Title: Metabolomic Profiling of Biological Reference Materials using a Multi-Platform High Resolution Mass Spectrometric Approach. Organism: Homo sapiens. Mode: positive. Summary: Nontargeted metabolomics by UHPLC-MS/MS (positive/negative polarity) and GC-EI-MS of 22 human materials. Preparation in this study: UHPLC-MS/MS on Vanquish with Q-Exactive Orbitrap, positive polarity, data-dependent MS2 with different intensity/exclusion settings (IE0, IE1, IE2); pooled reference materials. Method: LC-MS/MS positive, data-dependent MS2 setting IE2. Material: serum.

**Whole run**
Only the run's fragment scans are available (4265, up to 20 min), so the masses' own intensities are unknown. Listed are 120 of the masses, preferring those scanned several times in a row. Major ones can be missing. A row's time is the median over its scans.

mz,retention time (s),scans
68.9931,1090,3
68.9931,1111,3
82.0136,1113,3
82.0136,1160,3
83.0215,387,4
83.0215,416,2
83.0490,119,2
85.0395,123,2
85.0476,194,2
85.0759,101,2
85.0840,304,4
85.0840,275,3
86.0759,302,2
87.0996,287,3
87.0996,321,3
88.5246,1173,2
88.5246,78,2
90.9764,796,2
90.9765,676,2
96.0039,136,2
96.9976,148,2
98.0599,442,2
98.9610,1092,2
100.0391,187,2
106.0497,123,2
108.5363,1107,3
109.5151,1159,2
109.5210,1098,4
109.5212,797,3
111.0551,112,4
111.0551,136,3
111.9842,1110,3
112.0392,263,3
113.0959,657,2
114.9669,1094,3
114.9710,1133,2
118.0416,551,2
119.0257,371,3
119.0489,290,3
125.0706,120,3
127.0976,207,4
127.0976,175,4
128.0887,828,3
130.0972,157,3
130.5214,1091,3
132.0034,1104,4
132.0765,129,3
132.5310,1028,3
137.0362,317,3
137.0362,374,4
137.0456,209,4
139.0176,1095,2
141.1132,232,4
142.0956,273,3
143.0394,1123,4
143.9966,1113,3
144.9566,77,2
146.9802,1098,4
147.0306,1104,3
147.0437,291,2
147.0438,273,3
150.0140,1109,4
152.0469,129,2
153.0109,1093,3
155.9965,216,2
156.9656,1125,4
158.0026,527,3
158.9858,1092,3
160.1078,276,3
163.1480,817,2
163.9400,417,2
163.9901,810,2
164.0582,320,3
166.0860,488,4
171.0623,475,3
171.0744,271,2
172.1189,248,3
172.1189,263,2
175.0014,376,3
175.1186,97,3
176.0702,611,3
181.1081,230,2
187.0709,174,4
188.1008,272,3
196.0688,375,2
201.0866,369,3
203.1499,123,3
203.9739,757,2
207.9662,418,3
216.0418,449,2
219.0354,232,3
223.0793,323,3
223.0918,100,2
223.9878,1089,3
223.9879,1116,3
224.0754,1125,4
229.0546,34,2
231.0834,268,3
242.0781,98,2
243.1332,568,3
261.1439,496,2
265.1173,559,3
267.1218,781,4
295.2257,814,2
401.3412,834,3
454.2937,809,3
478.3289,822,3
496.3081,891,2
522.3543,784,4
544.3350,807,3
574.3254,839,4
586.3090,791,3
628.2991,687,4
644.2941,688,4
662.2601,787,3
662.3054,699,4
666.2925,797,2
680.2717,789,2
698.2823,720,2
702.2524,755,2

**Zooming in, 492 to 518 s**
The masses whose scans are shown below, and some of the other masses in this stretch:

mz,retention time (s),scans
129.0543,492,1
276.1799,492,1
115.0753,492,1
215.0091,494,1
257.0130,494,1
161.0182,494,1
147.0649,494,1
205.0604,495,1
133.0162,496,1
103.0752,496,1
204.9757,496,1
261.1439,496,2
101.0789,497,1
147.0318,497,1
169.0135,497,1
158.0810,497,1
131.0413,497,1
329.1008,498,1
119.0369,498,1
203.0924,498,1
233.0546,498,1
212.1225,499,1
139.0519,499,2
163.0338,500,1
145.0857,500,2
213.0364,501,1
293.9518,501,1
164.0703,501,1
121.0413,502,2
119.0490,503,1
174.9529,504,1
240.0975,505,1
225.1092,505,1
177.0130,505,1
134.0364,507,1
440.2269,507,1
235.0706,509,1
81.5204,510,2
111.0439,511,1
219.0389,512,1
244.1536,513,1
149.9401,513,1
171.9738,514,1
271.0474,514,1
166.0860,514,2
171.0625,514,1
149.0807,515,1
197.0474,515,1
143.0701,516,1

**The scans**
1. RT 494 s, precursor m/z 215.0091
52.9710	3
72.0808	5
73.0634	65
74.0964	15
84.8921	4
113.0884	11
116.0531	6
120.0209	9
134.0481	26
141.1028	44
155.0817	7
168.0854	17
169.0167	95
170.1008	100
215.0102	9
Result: No formula scored well. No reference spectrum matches.

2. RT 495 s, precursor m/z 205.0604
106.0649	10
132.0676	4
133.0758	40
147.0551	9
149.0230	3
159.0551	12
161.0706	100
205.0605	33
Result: Composition C10H9N2O3+; not identified further. (p = 1.00).
Fragment ions:
m/z 205.0605 C10H9N2O3+ (precursor)
m/z 161.0706 C9H9N2O+ (CO2 lost)
m/z 159.0551 C9H7N2O+ (CH2O2 lost)
m/z 147.0551 C8H7N2O+ (C2H2O2 lost)
m/z 133.0758 C8H9N2+ (C2O3 lost)
m/z 106.0649 C7H8N+ (C3HNO3 lost)
Possible structures for C10H8N2O3 [M+H]+ (probability):
2-(2-oxoquinoxalin-1-yl)acetic acid, O=C(O)Cn1c(=O)cnc2ccccc21 (45%)
3a,5-dihydro-3H-[1,3]oxazolo[3,4-a]quinoxaline-1,4-dione, O=C1Nc2ccccc2N2C(=O)OCC12 (8%)
none of these (47%)

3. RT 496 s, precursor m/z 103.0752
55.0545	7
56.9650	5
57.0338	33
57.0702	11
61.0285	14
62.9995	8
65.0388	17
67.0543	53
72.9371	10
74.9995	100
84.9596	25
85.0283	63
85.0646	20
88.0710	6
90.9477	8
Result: C5H11O2+; most likely C5H10O2 as [M+H]+. No structure assigned.

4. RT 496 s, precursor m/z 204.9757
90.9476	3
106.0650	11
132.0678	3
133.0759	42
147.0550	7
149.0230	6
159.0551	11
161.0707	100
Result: No formula scored well. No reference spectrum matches.

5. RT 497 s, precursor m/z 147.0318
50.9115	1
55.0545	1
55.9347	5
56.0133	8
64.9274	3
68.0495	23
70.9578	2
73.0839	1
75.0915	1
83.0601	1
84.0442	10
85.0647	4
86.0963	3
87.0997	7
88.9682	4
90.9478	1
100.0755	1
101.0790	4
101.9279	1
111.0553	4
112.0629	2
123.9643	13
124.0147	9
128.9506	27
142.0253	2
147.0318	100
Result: Losses from the precursor: HCl to 111.0553. Low-mass fragments fit 111.0553 C5H7N2O+, 84.0442 C4H6NO+, 68.0495 C4H6N+, 56.0133 C2H2NO+. Often a marker: 84.0442 (glutamate or glutamine fragment); isomers are possible. No formula scored well. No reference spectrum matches.

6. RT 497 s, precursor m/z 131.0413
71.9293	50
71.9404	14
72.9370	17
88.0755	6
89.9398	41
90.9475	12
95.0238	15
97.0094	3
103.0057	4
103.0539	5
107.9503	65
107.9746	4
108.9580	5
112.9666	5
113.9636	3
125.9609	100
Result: Reads as inorganic or metal-containing ion. (p = 0.80)

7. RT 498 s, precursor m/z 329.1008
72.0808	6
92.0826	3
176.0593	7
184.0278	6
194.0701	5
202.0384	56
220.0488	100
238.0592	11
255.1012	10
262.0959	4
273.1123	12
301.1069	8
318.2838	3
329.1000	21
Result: Losses from the precursor: C2H2O3 to 255.1012. Low-mass fragments fit 72.0808 C4H10N+. No formula scored well. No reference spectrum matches.

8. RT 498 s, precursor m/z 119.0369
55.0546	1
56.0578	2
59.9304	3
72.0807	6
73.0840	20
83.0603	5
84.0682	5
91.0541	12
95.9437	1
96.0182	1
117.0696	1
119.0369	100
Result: Tentative composition C4H8ClN2+. This scan alone may not settle the call.

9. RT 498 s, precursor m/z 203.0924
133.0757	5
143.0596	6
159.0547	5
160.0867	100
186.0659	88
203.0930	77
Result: Composition C10H11N4O+; not identified further. (p = 1.00).
Fragment ions:
m/z 203.0930 C10H11N4O+ (precursor)
m/z 186.0659 C10H8N3O+ (NH3 lost)
m/z 160.0867 C9H10N3+ (HNCO lost)
m/z 159.0547 C9H7N2O+ (CH4N2 lost)
m/z 143.0596 C9H7N2+ (CH4N2O lost)
m/z 133.0757 C8H9N2+ (C2H2N2O lost)

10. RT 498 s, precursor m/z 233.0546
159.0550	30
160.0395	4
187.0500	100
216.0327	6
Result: Losses from the precursor: CH2O2 to 187.0500, C2H2O3 to 159.0550. Formula candidates: C11H9N2O4+, score 0.68. If right, neutral C11H8N2O4, [M+H]+. Under C11H9N2O4+: assigned ions: 187.0500 C10H7N2O2+, 160.0395 C9H6NO2+, 159.0550 C9H7N2O+. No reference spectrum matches.

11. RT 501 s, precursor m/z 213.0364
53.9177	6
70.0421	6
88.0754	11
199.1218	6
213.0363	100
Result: Tentative composition C7H10NaO6+. This ion alone may not settle the call.

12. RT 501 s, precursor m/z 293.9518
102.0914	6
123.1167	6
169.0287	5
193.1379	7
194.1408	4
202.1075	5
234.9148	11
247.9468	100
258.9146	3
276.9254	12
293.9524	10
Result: C9H10BrClNO3+; most likely C9H9BrClNO3 as [M+H]+. No structure assigned. (p = 0.98).
Fragment ions:
m/z 293.9524 C9H10BrClNO3+ (precursor)
m/z 276.9254 C9H7BrClO3+ (NH3 lost)
m/z 247.9468 C8H8BrClNO+ (CH2O2 lost)
m/z 234.9148 C7H5BrClO2+ (C2H5NO lost)
Possible structures for C9H9BrClNO3 [M+H]+ (probability):
3-bromo-5-chlorotyrosine, NC(Cc1cc(Cl)c(O)c(Br)c1)C(=O)O (41%)
NC(Cc1cc(Cl)c(O)cc1Br)C(=O)O (in silico) (3%)
none of these (56%)

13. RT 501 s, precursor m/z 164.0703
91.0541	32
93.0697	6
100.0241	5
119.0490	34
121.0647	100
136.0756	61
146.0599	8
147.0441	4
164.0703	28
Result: Composition C9H10NO2+; not identified further. (p = 1.00).
Fragment ions:
m/z 164.0703 C9H10NO2+ (precursor)
m/z 147.0441 C9H7O2+ (NH3 lost)
m/z 146.0599 C9H8NO+ (H2O lost)
m/z 136.0756 C8H10NO+ (CO lost)
m/z 121.0647 C8H9O+ (HNCO lost)
m/z 119.0490 C8H7O+ (CH3NO lost)
m/z 93.0697 C7H9+ (C2HNO2 lost)
m/z 91.0541 C7H7+ (C2H3NO2 lost)
Possible structures (probability):
Tyrosine, NC(Cc1ccc(O)cc1)C(=O)O as [M+H-H2O]+ (16%)
O=CNC=Cc1ccc(O)cc1 as [M+H]+ (4%)
none of these (80%)

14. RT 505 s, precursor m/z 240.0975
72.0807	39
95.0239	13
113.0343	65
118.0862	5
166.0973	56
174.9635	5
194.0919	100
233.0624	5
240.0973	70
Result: C10H14N3O4+; most likely C10H13N3O4 as [M+H]+. No structure assigned. (p = 0.73).
Fragment ions:
m/z 240.0973 C10H14N3O4+ (precursor)
m/z 194.0919 C9H12N3O2+ (CH2O2 lost)
m/z 166.0973 C8H12N3O+ (C2H2O3 lost)
m/z 113.0343 C4H5N2O2+
m/z 95.0239 C4H3N2O+
m/z 72.0807 C4H10N+
Possible structures for C10H13N3O4 [M+H]+ (probability):
CC(C)C(NC(=O)C(=O)c1cnc[nH]1)C(=O)O (in silico) (12%)
none of these (88%)

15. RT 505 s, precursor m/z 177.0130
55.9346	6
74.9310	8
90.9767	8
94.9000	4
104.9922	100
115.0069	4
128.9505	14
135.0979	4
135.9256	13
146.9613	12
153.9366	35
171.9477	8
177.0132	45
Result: Reads as inorganic or metal-containing ion. (p = 0.80)

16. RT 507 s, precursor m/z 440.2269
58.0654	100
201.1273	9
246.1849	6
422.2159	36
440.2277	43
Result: [M+H]+ of C22H33NO8; a weak lead is CN(C)CC(c1ccc(OC2OC(C(=O)O)C(O)C(O)C2O)cc1)C1(O)CCCCC1 or something close to it. (p = 0.68).
Fragment ions:
m/z 440.2277 C22H34NO8+ (precursor)
m/z 422.2159 C22H32NO7+ (H2O lost)
m/z 246.1849 C16H24NO+
m/z 201.1273 C14H17O+
m/z 58.0654 C3H8N+

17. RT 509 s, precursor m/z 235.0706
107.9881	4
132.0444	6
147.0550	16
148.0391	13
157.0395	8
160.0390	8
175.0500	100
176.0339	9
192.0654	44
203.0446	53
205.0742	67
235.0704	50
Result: Composition C11H11N2O4+; not identified further. (p = 1.00).
Fragment ions:
m/z 235.0704 C11H11N2O4+ (precursor)
m/z 203.0446 C10H7N2O3+ (CH4O lost)
m/z 192.0654 C10H10NO3+ (HNCO lost)
m/z 176.0339 C9H6NO3+ (C2H5NO lost)
m/z 175.0500 C9H7N2O2+ (C2H4O2 lost)
m/z 160.0390 C9H6NO2+ (C2H5NO2 lost)
m/z 157.0395 C9H5N2O+ (C2H6O3 lost)
m/z 148.0391 C8H6NO2+ (C3H5NO2 lost)
m/z 147.0550 C8H7N2O+ (C3H4O3 lost)
m/z 132.0444 C8H6NO+

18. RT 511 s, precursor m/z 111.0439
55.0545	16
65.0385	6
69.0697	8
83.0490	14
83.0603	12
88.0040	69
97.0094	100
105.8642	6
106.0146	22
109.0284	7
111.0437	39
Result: C6H7O2+; most likely C6H6O2 as [M+H]+. No structure assigned. Some main peaks are unassigned, so the spectrum may be mixed.

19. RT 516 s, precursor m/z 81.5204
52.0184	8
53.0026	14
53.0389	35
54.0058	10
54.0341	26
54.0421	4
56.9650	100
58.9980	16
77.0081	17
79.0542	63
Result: No formula scored well. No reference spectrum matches.

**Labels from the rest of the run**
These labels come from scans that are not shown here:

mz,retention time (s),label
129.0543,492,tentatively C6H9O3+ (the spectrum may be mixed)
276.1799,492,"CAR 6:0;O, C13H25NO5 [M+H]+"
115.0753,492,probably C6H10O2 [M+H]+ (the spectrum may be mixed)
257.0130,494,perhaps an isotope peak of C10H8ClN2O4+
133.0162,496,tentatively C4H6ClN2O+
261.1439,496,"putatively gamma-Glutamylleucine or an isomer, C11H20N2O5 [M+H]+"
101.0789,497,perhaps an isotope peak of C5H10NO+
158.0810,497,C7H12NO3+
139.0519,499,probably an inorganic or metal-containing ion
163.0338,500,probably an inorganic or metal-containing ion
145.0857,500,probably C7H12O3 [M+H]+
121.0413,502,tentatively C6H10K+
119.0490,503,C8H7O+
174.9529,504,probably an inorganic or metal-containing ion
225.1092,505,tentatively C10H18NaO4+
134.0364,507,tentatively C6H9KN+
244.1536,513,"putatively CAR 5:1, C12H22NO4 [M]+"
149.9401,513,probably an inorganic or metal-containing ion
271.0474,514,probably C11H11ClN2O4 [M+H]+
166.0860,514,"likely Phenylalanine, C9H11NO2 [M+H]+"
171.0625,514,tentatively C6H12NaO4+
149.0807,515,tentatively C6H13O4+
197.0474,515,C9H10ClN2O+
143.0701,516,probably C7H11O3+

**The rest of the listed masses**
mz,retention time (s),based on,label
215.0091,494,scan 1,unknown
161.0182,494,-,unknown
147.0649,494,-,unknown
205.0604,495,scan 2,C10H9N2O3+
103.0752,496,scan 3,probably C5H10O2 [M+H]+
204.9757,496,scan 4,unknown
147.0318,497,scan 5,unknown
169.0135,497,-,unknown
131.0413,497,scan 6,probably an inorganic or metal-containing ion
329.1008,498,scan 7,unknown
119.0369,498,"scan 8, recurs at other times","tentatively C4H8ClN2+ (perhaps background, or a peak's tail)"
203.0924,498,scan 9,C10H11N4O+
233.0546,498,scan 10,unknown
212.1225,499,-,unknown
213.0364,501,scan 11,tentatively C7H10NaO6+
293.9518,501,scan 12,probably C9H9BrClNO3 [M+H]+
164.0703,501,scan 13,C9H10NO2+
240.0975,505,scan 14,probably C10H13N3O4 [M+H]+
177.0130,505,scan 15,probably an inorganic or metal-containing ion
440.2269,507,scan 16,"tentatively CN(C)CC(c1ccc(OC2OC(C(=O)O)C(O)C(O)C2O)cc1)C1(O)CCCCC1 or an isomer, C22H33NO8 [M+H]+"
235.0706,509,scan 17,C11H11N2O4+
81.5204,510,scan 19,unknown
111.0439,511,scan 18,probably C6H6O2 [M+H]+ (the spectrum may be mixed)
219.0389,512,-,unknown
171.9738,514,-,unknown